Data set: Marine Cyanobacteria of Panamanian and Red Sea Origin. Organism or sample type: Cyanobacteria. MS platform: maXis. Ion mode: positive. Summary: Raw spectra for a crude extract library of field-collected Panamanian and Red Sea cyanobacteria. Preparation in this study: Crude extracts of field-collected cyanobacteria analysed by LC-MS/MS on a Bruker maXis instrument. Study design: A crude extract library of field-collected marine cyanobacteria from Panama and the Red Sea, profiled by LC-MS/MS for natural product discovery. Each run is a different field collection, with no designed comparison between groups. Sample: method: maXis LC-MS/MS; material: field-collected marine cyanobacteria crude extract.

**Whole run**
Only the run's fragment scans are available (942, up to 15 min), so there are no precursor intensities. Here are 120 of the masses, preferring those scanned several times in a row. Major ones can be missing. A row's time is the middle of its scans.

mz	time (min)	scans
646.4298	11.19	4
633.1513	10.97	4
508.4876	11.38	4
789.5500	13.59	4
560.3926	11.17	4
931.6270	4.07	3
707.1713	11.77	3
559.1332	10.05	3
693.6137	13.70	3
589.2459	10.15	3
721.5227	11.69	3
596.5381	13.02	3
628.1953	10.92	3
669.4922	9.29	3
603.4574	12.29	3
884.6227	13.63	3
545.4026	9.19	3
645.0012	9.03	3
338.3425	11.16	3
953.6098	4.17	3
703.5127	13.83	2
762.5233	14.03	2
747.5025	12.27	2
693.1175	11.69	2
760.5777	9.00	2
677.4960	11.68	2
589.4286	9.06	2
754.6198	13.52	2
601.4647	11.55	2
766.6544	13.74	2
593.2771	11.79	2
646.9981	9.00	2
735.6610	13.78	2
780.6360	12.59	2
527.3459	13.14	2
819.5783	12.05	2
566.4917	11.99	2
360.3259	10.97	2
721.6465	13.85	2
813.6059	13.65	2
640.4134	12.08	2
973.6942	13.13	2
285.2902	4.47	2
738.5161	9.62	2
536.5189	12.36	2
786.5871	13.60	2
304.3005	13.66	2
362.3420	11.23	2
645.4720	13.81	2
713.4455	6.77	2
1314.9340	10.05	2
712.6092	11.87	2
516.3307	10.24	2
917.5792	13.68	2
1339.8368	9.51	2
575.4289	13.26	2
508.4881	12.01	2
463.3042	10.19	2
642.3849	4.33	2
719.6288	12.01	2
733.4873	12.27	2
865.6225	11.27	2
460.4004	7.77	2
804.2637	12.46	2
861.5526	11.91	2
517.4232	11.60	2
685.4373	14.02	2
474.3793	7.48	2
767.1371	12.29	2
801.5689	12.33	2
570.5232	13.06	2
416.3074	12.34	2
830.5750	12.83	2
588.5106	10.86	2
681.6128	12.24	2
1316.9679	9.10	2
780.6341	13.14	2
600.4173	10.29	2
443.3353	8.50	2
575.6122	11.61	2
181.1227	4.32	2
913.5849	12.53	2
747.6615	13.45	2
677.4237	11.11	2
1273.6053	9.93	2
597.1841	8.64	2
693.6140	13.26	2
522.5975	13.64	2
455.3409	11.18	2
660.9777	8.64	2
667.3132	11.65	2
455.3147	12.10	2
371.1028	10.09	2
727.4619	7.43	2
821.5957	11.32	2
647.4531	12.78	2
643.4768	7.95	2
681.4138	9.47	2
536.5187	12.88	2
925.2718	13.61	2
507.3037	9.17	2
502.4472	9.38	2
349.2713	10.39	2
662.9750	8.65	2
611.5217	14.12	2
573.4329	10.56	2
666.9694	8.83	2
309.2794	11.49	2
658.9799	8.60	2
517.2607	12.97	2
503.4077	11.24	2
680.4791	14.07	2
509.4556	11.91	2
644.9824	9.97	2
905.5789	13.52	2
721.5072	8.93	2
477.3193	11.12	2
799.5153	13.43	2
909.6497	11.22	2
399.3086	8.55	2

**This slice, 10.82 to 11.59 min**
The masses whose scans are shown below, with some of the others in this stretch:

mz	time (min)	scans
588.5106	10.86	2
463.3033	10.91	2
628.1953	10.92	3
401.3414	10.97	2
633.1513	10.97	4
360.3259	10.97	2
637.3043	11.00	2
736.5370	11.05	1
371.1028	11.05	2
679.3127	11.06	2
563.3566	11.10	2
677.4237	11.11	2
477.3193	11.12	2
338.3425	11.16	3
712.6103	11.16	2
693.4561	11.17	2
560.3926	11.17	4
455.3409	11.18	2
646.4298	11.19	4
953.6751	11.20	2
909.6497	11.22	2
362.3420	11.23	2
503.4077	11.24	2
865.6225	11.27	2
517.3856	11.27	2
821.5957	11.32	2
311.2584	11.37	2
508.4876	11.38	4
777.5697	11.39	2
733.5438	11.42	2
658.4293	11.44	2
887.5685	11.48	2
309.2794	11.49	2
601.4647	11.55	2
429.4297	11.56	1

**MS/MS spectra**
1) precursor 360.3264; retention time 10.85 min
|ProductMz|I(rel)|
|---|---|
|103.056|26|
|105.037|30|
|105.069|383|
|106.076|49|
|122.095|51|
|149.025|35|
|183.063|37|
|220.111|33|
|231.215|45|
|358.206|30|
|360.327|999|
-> C24H42NO+; most likely C24H41NO as [M+H]+. No structure assigned. Estimated probability 0.95. Likely class: Fatty Acyls.
Candidates for C24H41NO [M+H]+, with the chance of each: C16 0 N-Acyl 2-phenylethylamine, CCCCCCCCCCCCCCCC(=O)NCCc1ccccc1 0.22; not listed 0.78
Peaks: 103.056 = C8H7+; 105.069 = C8H9+; 122.095 = C8H12N+; 360.327 = C24H42NO+ precursor

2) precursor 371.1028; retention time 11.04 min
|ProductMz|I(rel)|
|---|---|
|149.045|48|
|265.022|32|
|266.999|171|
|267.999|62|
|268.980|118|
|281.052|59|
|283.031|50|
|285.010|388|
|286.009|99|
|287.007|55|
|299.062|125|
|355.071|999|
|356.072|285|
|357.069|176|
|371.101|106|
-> Reads as siloxane background ion. Estimated probability 0.95.

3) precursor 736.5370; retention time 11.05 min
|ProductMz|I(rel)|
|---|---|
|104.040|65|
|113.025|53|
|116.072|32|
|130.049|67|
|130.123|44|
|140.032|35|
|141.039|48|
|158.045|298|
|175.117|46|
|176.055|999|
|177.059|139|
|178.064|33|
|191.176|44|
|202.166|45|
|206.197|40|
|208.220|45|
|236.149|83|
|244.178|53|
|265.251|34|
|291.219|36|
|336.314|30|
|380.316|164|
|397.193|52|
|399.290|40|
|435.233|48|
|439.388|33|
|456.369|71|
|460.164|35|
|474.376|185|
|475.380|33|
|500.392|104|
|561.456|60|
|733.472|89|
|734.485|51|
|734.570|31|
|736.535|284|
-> Tentative composition C42H74NO9+. Estimated probability 0.61.
Peaks: 113.025 = C5H5O3+; 130.049 = C5H8NO3+; 130.123 = C7H16NO+; 141.039 = C3H9O6+; 158.045 = C6H8NO4+; 176.055 = C6H10NO5+; 236.149 = C10H22NO5+; 380.316 = C23H42NO3+; 435.233 = C24H35O7+; 456.369 = C26H50NO5+; 474.376 = C26H52NO6+; 500.392 = C28H54NO6+; 561.456 = C35H61O5+; 736.535 = C42H74NO9+ precursor

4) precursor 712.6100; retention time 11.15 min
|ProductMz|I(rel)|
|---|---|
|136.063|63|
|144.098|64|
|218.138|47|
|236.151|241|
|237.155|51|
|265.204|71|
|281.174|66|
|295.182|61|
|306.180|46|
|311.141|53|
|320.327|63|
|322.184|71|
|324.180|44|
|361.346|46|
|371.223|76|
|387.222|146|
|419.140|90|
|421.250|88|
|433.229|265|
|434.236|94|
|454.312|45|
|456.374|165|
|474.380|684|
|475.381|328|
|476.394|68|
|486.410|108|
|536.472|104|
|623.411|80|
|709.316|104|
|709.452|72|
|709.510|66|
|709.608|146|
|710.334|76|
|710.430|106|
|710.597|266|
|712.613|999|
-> The ion is C42H82NO7+.

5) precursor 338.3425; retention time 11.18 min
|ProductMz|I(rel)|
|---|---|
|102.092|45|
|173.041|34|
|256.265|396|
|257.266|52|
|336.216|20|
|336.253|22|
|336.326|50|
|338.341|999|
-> Likely N-cyclohexylhexadecanamide, CCCCCCCCCCCCCCCC(=O)NC1CCCCC1 or a close isomer (C22H43NO, [M+H]+). Estimated probability 0.73. Likely class: Fatty Acyls.
Peaks: 102.092 = C5H12NO+; 256.265 = C16H34NO+ loss of C6H10; 338.341 = C22H44NO+ precursor

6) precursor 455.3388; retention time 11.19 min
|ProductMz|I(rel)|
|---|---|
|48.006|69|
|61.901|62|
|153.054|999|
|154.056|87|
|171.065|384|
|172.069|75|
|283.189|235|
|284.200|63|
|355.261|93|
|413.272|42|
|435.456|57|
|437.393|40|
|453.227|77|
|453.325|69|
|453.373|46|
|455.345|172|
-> Tentative composition C26H47O6+. Another ion of the same compound would help confirm this. Estimated probability 0.65.
Peaks: 153.054 = C8H9O3+; 171.065 = C8H11O4+; 283.189 = C16H27O4+; 355.261 = C24H35O2+

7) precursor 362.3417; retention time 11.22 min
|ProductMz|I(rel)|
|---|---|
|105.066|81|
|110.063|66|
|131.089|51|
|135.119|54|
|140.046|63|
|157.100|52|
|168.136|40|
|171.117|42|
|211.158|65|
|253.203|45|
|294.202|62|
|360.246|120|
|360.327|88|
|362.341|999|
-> Tentative composition C22H45NNaO+. Another ion of the same compound would help confirm this.

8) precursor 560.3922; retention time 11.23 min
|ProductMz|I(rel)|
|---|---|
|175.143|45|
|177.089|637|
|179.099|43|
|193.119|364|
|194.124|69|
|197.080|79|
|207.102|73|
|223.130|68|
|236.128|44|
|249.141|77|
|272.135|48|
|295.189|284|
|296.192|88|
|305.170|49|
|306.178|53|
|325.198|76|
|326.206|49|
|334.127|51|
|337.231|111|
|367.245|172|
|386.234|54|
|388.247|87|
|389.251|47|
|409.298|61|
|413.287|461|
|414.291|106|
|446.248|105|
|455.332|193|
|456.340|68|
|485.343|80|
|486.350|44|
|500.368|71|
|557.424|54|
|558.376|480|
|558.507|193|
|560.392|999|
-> C31H55NNaO6+; most likely C31H55NO6 as [M+Na]+. No structure assigned. A better scan would help confirm this. Estimated probability 0.72.
Peaks: 177.089 = C9H14NaO2+; 193.119 = C10H18NaO2+; 305.170 = C16H26NaO4+; 334.127 = C15H21NNaO6+; 386.234 = C21H33NNaO4+; 388.247 = C21H35NNaO4+; 409.298 = C24H41O5+; 446.248 = C23H37NNaO6+; 456.340 = C27H47NNaO3+; 486.350 = C28H49NNaO4+ loss of C3H6O2; 500.368 = C29H51NNaO4+ loss of C2H4O2; 560.392 = C31H55NNaO6+ precursor

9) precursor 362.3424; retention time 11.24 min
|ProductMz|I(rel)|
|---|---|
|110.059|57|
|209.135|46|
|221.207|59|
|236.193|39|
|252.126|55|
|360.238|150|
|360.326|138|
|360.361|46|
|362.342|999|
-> Tentative composition C22H45NNaO+. Another ion of the same compound would help confirm this.

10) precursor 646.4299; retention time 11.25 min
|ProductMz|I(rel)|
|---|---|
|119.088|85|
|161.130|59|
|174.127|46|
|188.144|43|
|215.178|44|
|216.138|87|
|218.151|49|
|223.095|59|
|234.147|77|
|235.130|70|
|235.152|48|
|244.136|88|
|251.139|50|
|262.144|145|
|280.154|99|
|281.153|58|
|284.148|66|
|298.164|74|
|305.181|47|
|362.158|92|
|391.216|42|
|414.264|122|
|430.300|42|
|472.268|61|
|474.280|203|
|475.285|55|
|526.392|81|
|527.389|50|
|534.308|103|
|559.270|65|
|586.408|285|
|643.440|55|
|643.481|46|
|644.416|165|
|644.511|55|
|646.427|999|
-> Tentative composition C35H61NNaO8+. Estimated probability 0.69.
Peaks: 188.144 = C13H18N+; 218.151 = C12H21NNaO+; 235.130 = C12H20NaO3+; 235.152 = C11H23O5+; 244.136 = C15H18NO2+; 251.139 = C16H20NaO+; 362.158 = C17H25NNaO6+; 414.264 = C23H37NNaO4+; 430.300 = C26H40NO4+; 472.268 = C25H39NNaO6+; 474.280 = C25H41NNaO6+; 534.308 = C27H45NNaO8+; 586.408 = C33H57NNaO6+ loss of C2H4O2; 646.427 = C35H61NNaO8+ precursor

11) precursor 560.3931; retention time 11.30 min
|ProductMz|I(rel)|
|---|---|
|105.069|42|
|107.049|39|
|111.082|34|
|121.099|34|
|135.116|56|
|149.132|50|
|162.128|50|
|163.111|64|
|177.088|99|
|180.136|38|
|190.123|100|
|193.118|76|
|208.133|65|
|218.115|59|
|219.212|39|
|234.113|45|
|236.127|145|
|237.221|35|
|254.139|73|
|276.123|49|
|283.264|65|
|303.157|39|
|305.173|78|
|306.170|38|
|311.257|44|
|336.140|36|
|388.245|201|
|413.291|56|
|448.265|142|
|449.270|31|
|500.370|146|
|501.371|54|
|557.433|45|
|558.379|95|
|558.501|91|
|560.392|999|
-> Tentative composition C31H55NNaO6+. A better scan would help confirm this. Estimated probability 0.73.
Peaks: 105.069 = C8H9+; 107.049 = C7H7O+; 111.082 = C7H11O+; 162.128 = C11H16N+; 163.111 = C11H15O+; 177.088 = C9H14NaO2+; 180.136 = C9H19NNaO+; 190.123 = C12H16NO+; 193.118 = C10H18NaO2+; 219.212 = C16H27+; 283.264 = C18H35O2+; 336.140 = C15H23NNaO6+; 388.245 = C21H35NNaO4+; 448.265 = C23H39NNaO6+; 500.370 = C29H51NNaO4+ loss of C2H4O2; 560.392 = C31H55NNaO6+ precursor

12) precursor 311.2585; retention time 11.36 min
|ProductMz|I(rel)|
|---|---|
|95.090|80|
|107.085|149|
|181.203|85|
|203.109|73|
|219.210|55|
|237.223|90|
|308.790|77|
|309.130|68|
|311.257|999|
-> Tentative composition C19H35O3+.

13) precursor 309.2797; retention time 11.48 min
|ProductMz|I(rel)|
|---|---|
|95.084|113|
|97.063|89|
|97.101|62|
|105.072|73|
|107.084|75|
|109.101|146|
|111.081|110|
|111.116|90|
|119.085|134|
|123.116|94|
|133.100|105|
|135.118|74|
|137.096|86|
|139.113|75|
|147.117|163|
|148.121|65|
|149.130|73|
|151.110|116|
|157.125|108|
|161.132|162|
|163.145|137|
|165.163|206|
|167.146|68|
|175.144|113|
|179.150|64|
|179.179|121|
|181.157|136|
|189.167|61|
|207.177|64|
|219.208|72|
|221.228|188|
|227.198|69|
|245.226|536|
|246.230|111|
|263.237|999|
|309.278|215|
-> C20H37O2+; most likely C20H36O2 as [M+H]+. No structure assigned. Estimated probability 0.94. Likely class: Fatty Acyls.
Peaks: 95.084 = C7H11+; 97.063 = C6H9O+; 97.101 = C7H13+; 107.084 = C8H11+; 109.101 = C8H13+; 111.081 = C7H11O+; 111.116 = C8H15+; 119.085 = C9H11+; 123.116 = C9H15+; 133.100 = C10H13+; 135.118 = C10H15+; 137.096 = C9H13O+; 139.113 = C9H15O+; 147.117 = C11H15+; 151.110 = C10H15O+; 161.132 = C12H17+; 165.163 = C12H21+; 179.179 = C13H23+; 181.157 = C12H21O+; 207.177 = C14H23O+; 221.228 = C16H29+ loss of C4H8O2; 227.198 = C14H27O2+ loss of C6H10; 245.226 = C18H29+; 263.237 = C18H31O+ loss of C2H6O; 309.278 = C20H37O2+ precursor

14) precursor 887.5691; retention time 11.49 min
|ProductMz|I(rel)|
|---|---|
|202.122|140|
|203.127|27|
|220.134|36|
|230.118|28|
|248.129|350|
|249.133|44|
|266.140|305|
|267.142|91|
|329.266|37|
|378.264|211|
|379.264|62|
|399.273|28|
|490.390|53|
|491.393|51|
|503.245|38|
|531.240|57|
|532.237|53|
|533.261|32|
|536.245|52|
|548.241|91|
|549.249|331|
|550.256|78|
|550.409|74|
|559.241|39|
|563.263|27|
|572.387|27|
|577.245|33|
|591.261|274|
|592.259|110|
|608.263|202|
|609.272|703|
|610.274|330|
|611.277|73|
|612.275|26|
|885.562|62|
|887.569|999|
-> Tentative composition C55H75N4O6+. Estimated probability 0.58. Likely class: Tetrapyrroles and derivatives.
Candidates for C55H74N4O6 [M+H]+, with the chance of each: Bacteriochlorophyll B, CC=C1c2cc3[nH]c4c(c3C)C(=O)C(C(=O)OC)c4c3nc(cc4[nH]c(cc(n2)C1C)c(C(C)=O)c4C)C(C)C3CCC(=O)OCC=C(C)CCCC(C)CCCC(C)CCCC(C)C 0.15; C=Cc1c2[nH]c(c1C)C=C1NC(=C3c4[nH]c(c(C)c4C(=O)C3C(=O)OC)C=c3[nH]c(c(C=O)c3CC)=C2)C(CCC(=O)OCC=C(C)CCCC(C)CCCC(C)CCCC(C)C)C1C 0.06; C=Cc1c(=CO)c2cc3nc(c4c5nc(cc6[nH]c(cc1[nH]2)c(C)c6CC)=C(C)C5=C(O)C4C(=O)OC)C(CCC(=O)OCC=C(C)CCCC(C)CCCC(C)CCCC(C)C)C3C 0.04; not listed 0.75
Peaks: 202.122 = C13H16NO+; 220.134 = C13H18NO2+; 230.118 = C14H16NO2+; 248.129 = C14H18NO3+; 266.140 = C14H20NO4+; 379.264 = C26H35O2+; 531.240 = C33H31N4O3+; 536.245 = C34H34NO5+; 548.241 = C35H34NO5+; 549.249 = C33H33N4O4+; 550.256 = C35H36NO5+; 577.245 = C34H33N4O5+; 591.261 = C35H35N4O5+; 609.272 = C35H37N4O6+

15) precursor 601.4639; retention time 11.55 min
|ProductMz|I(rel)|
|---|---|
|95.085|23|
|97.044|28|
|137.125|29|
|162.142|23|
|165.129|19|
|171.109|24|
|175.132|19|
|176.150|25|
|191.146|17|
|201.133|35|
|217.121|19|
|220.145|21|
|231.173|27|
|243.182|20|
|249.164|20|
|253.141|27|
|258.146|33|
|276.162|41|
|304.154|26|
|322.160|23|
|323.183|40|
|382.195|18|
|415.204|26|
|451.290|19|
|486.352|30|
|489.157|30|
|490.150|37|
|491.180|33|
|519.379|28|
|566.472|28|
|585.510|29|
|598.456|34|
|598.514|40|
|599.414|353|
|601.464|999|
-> The ion is C32H66NaO8+. Another ion of the same compound would help confirm this.

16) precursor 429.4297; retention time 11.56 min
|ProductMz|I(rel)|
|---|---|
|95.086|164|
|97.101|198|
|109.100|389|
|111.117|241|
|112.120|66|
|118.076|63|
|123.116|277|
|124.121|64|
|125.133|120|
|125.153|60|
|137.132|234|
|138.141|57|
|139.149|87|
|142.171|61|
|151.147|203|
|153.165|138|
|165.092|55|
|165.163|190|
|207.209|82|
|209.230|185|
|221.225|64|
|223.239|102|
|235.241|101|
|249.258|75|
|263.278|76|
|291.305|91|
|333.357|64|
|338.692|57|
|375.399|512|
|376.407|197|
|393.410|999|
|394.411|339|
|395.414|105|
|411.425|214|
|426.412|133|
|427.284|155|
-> Tentative composition C27H57O3+. Estimated probability 0.59.
Peaks: 95.086 = C7H11+; 97.101 = C7H13+; 109.100 = C8H13+; 111.117 = C8H15+; 123.116 = C9H15+; 125.133 = C9H17+; 137.132 = C10H17+; 139.149 = C10H19+; 151.147 = C11H19+; 153.165 = C11H21+; 165.163 = C12H21+; 207.209 = C15H27+; 221.225 = C16H29+; 235.241 = C17H31+; 375.399 = C27H51+ loss of 3 H2O; 393.410 = C27H53O+ loss of 2 H2O

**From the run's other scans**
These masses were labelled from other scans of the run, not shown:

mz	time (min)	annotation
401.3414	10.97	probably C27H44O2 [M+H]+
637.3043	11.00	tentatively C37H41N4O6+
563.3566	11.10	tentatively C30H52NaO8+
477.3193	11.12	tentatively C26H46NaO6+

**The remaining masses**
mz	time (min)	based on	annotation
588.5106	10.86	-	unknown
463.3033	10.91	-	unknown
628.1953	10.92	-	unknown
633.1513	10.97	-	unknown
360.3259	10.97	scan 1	probably C24H41NO [M+H]+
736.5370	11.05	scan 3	tentatively C42H74NO9+
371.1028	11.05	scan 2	probably a siloxane background ion
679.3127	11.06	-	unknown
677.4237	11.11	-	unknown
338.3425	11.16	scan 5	likely N-cyclohexylhexadecanamide or an isomer, C22H43NO [M+H]+, usually a lab contaminant
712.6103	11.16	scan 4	probably C42H82NO7+
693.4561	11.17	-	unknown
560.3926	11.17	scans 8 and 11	probably C31H55NO6 [M+Na]+
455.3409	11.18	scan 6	tentatively C26H47O6+
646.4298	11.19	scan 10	tentatively C35H61NNaO8+
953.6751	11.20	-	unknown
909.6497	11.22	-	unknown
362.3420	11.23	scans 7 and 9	tentatively C22H45NNaO+
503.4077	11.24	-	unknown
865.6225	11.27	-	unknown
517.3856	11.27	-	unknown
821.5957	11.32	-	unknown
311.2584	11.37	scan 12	tentatively C19H35O3+
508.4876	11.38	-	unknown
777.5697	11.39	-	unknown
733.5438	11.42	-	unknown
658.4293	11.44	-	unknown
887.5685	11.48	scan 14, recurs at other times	tentatively C55H75N4O6+ (perhaps background, or a peak's tail)
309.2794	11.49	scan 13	probably C20H36O2 [M+H]+
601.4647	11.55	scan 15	probably C32H66NaO8+, in a PEG-type series, so probably a contaminant
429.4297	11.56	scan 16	tentatively C27H57O3+